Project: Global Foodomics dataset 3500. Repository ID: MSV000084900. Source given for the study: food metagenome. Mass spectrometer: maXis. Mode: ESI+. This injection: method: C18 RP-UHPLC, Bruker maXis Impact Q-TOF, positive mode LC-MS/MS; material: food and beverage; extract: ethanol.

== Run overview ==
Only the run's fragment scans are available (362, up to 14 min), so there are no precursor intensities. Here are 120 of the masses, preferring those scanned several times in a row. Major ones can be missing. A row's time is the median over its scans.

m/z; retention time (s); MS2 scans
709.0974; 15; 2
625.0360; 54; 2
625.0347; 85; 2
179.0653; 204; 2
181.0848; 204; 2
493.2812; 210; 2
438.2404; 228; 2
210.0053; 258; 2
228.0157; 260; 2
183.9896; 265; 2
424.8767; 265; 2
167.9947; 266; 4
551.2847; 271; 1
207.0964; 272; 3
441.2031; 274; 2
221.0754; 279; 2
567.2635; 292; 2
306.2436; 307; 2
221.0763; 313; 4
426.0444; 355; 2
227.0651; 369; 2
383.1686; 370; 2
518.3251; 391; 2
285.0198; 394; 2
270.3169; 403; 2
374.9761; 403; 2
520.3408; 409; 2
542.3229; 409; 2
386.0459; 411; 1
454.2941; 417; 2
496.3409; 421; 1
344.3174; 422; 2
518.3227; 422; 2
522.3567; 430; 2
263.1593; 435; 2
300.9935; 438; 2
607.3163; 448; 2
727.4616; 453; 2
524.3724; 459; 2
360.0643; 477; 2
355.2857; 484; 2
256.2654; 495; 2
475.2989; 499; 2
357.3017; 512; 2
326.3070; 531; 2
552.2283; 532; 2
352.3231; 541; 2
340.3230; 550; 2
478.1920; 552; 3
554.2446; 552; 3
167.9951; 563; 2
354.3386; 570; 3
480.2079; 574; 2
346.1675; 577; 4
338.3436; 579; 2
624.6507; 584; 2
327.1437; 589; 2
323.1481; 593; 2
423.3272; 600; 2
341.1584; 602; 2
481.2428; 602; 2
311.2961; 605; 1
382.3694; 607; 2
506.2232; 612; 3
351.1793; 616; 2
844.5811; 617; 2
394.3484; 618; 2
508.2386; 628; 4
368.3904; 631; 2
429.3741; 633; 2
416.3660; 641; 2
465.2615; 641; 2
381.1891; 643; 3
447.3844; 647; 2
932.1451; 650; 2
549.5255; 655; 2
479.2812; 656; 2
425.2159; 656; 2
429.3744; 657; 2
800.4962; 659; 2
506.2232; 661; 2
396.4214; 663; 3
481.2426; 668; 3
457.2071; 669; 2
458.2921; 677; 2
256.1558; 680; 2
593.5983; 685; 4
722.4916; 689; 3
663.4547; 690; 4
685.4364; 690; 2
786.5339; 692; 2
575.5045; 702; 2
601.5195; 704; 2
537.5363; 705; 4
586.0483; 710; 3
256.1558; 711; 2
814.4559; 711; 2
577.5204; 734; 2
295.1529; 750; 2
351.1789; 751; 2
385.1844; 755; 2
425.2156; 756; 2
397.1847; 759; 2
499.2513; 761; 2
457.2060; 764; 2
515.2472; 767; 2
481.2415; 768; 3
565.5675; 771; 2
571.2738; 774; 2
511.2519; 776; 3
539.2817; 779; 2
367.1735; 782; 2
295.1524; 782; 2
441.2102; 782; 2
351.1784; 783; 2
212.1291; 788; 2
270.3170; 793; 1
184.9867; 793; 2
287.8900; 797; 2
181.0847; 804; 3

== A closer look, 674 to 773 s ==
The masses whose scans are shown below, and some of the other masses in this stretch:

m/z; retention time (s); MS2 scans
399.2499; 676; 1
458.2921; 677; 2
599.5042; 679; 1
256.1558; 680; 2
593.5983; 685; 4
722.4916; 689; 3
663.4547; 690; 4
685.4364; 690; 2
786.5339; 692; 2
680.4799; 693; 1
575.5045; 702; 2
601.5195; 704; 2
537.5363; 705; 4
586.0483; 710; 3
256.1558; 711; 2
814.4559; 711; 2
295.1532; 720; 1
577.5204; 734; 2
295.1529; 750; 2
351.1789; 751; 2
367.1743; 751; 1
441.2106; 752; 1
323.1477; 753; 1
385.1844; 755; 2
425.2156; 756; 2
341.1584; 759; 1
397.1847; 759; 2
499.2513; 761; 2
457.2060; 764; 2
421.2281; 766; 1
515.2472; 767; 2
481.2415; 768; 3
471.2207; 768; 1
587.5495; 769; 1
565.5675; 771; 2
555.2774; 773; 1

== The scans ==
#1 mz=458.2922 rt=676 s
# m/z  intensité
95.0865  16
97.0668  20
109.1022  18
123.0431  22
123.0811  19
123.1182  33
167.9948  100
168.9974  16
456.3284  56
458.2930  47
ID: Best ion formula, uncertain: C27H40NO5+. This spectrum alone may not be enough to confirm it. (p = 0.56).
Peak assignments: m/z 95.0865 C7H11+; m/z 97.0668 C6H9O+; m/z 109.1022 C8H13+; m/z 123.1182 C9H15+; m/z 458.2930 C27H40NO5+ (precursor)

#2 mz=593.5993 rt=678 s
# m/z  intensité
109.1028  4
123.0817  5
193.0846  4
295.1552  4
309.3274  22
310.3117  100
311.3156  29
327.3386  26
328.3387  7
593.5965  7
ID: Likely CCCCCCCCCCCCCCCCCC(=O)NCCNC(=O)CCCCCCCCCCCCCCCCC or a close isomer (C38H76N2O2, [M+H]+). (p = 0.72).
Peak assignments: m/z 109.1028 C8H13+; m/z 309.3274 C20H41N2+; m/z 310.3117 C20H40NO+; m/z 327.3386 C20H43N2O+

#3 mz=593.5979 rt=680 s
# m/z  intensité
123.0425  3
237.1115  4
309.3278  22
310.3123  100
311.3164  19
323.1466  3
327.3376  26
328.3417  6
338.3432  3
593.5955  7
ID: Likely CCCCCCCCCCCCCCCCCC(=O)NCCNC(=O)CCCCCCCCCCCCCCCCC or a close isomer (C38H76N2O2, [M+H]+). (p = 0.73).
Peak assignments: m/z 309.3278 C20H41N2+; m/z 310.3123 C20H40NO+

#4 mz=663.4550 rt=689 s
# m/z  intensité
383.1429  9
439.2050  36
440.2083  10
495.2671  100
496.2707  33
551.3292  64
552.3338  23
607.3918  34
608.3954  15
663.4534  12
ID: Best ion formula, uncertain: C42H64O4P+. Another ion of the same compound would help confirm this.

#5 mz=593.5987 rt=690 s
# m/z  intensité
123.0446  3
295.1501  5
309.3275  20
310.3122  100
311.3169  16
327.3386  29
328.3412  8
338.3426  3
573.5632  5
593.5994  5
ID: Likely CCCCCCCCCCCCCCCCCC(=O)NCCNC(=O)CCCCCCCCCCCCCCCCC or a close isomer (C38H76N2O2, [M+H]+). (p = 0.72). Class: Fatty Acyls.
Peak assignments: m/z 309.3275 C20H41N2+; m/z 310.3122 C20H40NO+; m/z 327.3386 C20H43N2O+; m/z 593.5994 C38H77N2O2+ (precursor)

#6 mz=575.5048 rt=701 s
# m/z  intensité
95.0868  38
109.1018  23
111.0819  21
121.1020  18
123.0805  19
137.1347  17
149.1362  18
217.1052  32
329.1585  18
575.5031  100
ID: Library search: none. No confident formula. Small ions: 137.1347 C10H17+, 121.1020 C9H13+, 111.0819 C7H11O+, 109.1018 C8H13+, 95.0868 C7H11+.

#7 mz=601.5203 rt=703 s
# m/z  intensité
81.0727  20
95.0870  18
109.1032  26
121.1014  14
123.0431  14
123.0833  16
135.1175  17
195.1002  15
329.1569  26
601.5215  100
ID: Best ion formula, uncertain: C39H69O4+.

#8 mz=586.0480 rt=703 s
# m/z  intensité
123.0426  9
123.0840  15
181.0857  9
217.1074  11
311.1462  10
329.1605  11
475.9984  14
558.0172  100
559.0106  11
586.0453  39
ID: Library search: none. Formula candidates: C15H23N3NaO16P2+, score 0.09.

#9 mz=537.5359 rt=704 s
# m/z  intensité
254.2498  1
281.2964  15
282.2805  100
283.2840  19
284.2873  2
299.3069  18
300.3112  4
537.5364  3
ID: Tentatively N-[2-(hexadecanoylamino)ethyl]hexadecanamide, CCCCCCCCCCCCCCCC(=O)NCCNC(=O)CCCCCCCCCCCCCCC or a related isomer (C34H68N2O2, [M+H]+). (p = 0.68).
Peak assignments: m/z 281.2964 C18H37N2+; m/z 282.2805 C18H36NO+; m/z 299.3069 C18H39N2O+; m/z 537.5364 C34H69N2O2+ (precursor)

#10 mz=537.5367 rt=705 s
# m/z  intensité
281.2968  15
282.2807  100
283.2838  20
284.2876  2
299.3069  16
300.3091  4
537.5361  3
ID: Tentatively N-[2-(hexadecanoylamino)ethyl]hexadecanamide, CCCCCCCCCCCCCCCC(=O)NCCNC(=O)CCCCCCCCCCCCCCC or a related isomer (C34H68N2O2, [M+H]+). (p = 0.68).
Peak assignments: m/z 281.2968 C18H37N2+; m/z 282.2807 C18H36NO+; m/z 299.3069 C18H39N2O+; m/z 537.5361 C34H69N2O2+ (precursor)

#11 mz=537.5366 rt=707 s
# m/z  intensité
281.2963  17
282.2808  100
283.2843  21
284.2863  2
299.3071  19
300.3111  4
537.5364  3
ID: Tentatively N-[2-(hexadecanoylamino)ethyl]hexadecanamide, CCCCCCCCCCCCCCCC(=O)NCCNC(=O)CCCCCCCCCCCCCCC or a related isomer (C34H68N2O2, [M+H]+). (p = 0.68). Class: Fatty Acyls.
Peak assignments: m/z 281.2963 C18H37N2+; m/z 282.2808 C18H36NO+; m/z 299.3071 C18H39N2O+; m/z 537.5364 C34H69N2O2+ (precursor)

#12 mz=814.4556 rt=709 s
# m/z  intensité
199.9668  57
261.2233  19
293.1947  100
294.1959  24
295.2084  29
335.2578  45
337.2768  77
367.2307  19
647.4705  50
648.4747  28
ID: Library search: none. No confident formula.

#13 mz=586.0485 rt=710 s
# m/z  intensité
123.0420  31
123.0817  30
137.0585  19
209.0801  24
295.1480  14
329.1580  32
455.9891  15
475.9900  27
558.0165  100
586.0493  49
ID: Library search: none. No confident formula.

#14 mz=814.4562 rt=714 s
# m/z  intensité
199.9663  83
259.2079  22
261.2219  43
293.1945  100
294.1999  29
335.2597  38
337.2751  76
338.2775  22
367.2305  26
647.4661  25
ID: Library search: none. No confident formula.

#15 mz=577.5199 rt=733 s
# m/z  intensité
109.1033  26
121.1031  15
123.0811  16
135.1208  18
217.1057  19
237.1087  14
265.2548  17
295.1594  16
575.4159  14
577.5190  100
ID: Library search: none. No confident formula. Small ions: 121.1031 C9H13+, 109.1033 C8H13+.

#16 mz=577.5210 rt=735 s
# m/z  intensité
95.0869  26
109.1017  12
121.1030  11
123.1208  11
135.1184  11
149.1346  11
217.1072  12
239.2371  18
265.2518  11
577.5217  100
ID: Best ion formula, uncertain: C37H69O4+. A better scan would help confirm this.

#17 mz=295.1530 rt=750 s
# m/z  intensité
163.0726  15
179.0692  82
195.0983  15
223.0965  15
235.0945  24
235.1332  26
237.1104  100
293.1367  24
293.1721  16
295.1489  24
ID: Best ion formula, uncertain: C14H24NaO5+. (p = 0.80).
Structure candidates for C14H24O5 [M+Na]+, most likely first: 0.16 1,2-bis[(4S)-2,2-dimethyl-1,3-dioxolan-4-yl]but-3-en-2-ol, C=CC(O)(CC1COC(C)(C)O1)C1COC(C)(C)O1; 0.84 other
Peak assignments: m/z 179.0692 C8H12NaO3+; m/z 223.0965 C10H16NaO4+ loss of C4H8O; m/z 235.1332 C12H20NaO3+ loss of C2H4O2

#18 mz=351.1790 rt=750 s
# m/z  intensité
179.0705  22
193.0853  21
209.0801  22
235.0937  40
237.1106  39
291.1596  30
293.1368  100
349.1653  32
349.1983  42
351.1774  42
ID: Likely formula C17H28O6 ([M+Na]+, ion C17H28NaO6+). (p = 0.82).
Peak assignments: m/z 179.0705 C8H12NaO3+; m/z 193.0853 C9H14NaO3+; m/z 291.1596 C15H24NaO4+ loss of C2H4O2; m/z 293.1368 C14H22NaO5+ loss of C3H6O; m/z 351.1774 C17H28NaO6+ (precursor)

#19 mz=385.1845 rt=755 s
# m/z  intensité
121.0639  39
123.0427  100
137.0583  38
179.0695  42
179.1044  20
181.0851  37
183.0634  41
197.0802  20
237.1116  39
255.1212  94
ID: Best ion formula, uncertain: C17H30NaO8+. (p = 0.60).
Peak assignments: m/z 121.0639 C6H10NaO+; m/z 179.0695 C8H12NaO3+; m/z 181.0851 C8H14NaO3+; m/z 183.0634 C7H12NaO4+; m/z 197.0802 C8H14NaO4+; m/z 255.1212 C11H20NaO5+

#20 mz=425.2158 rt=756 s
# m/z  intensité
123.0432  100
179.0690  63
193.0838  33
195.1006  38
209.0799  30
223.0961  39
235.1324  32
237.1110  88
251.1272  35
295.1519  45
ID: Likely formula C20H34O8 ([M+Na]+, ion C20H34NaO8+). (p = 0.89).
Peak assignments: m/z 179.0690 C8H12NaO3+; m/z 195.1006 C9H16NaO3+; m/z 223.0961 C10H16NaO4+; m/z 235.1324 C12H20NaO3+; m/z 251.1272 C12H20NaO4+

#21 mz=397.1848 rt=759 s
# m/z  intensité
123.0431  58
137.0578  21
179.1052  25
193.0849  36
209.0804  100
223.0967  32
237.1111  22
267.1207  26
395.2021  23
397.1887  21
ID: Likely formula C18H30O8 ([M+Na]+, ion C18H30NaO8+). A better scan would help confirm this. (p = 0.82).
Peak assignments: m/z 179.1052 C9H16NaO2+; m/z 193.0849 C9H14NaO3+; m/z 223.0967 C10H16NaO4+; m/z 397.1887 C18H30NaO8+ (precursor)

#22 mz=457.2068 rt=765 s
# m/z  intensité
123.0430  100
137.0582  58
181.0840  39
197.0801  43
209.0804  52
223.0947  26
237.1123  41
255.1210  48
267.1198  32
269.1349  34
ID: Likely formula C20H34O10 ([M+Na]+, ion C20H34NaO10+). A better scan would help confirm this. (p = 0.80).
Peak assignments: m/z 181.0840 C8H14NaO3+; m/z 197.0801 C8H14NaO4+; m/z 223.0947 C10H16NaO4+; m/z 255.1210 C11H20NaO5+

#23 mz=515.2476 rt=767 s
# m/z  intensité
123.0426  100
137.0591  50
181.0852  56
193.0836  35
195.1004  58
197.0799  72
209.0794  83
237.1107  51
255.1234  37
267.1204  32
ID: Best ion formula, uncertain: C21H35N6O9+. This spectrum alone may not be enough to confirm it. (p = 0.76).
Peak assignments: m/z 181.0852 C6H9N6O+; m/z 193.0836 C6H13N2O5+

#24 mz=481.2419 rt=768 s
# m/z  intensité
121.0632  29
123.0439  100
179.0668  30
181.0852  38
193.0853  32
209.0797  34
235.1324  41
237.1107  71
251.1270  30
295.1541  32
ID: Likely formula C23H38O9 ([M+Na]+, ion C23H38NaO9+). A better scan would help confirm this. (p = 0.73).
Peak assignments: m/z 121.0632 C6H10NaO+; m/z 181.0852 C8H14NaO3+; m/z 193.0853 C9H14NaO3+; m/z 235.1324 C12H20NaO3+; m/z 251.1270 C12H20NaO4+; m/z 295.1541 C14H24NaO5+

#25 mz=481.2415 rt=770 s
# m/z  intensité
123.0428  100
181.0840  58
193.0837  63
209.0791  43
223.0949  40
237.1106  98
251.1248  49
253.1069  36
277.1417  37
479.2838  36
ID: Likely formula C23H38O9 ([M+Na]+, ion C23H38NaO9+). A better scan would help confirm this. (p = 0.70).
Peak assignments: m/z 181.0840 C8H14NaO3+; m/z 223.0949 C10H16NaO4+; m/z 253.1069 C11H18NaO5+

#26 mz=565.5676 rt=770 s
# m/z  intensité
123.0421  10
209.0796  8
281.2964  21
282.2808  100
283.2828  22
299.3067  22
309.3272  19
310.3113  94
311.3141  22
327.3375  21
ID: Tentatively N-[2-(hexadecanoylamino)ethyl]octadecanamide, CCCCCCCCCCCCCCCCCC(=O)NCCNC(=O)CCCCCCCCCCCCCCC or a related isomer (C36H72N2O2, [M+H]+). A better scan would help confirm this. (p = 0.69).
Peak assignments: m/z 281.2964 C18H37N2+; m/z 282.2808 C18H36NO+; m/z 299.3067 C18H39N2O+; m/z 309.3272 C20H41N2+; m/z 310.3113 C20H40NO+

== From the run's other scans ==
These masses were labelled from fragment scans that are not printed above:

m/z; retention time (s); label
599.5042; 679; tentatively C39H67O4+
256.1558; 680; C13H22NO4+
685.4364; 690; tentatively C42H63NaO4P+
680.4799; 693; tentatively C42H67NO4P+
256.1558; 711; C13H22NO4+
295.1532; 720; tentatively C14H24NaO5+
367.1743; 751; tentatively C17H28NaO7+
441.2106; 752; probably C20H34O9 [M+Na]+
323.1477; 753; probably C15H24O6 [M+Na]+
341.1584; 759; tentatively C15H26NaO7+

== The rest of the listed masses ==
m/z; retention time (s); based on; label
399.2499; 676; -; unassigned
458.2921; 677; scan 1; tentatively C27H40NO5+
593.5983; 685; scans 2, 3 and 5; likely CCCCCCCCCCCCCCCCCC(=O)NCCNC(=O)CCCCCCCCCCCCCCCCC or an isomer, C38H76N2O2 [M+H]+, usually a lab contaminant
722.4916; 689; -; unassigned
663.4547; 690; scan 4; tentatively C42H64O4P+
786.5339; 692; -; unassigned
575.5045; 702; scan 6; unassigned
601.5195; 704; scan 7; tentatively C39H69O4+
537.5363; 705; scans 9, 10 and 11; tentatively N-[2-(hexadecanoylamino)ethyl]hexadecanamide or an isomer, C34H68N2O2 [M+H]+, usually a lab contaminant
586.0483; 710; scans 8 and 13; unassigned
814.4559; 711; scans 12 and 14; unassigned
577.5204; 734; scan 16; tentatively C37H69O4+
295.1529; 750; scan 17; tentatively C14H24NaO5+
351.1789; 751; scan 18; probably C17H28O6 [M+Na]+
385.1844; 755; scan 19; tentatively C17H30NaO8+
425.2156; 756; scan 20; probably C20H34O8 [M+Na]+
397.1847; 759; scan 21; probably C18H30O8 [M+Na]+
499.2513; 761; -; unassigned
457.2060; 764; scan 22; probably C20H34O10 [M+Na]+
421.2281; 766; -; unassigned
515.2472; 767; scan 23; tentatively C21H35N6O9+
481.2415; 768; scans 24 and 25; probably C23H38O9 [M+Na]+
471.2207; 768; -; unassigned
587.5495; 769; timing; probably [M+Na]+ of the molecule that gives 565.5675 (tentatively N-[2-(hexadecanoylamino)ethyl]octadecanamide or an isomer), usually a lab contaminant
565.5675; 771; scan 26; tentatively N-[2-(hexadecanoylamino)ethyl]octadecanamide or an isomer, C36H72N2O2 [M+H]+, usually a lab contaminant
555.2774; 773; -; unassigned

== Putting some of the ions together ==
- At 771 s, 2 masses probably come from one molecule, tentatively N-[2-(hexadecanoylamino)ethyl]octadecanamide or an isomer (C36H72N2O2), usually a lab contaminant: 565.5675 [M+H]+ and 587.5495 [M+Na]+.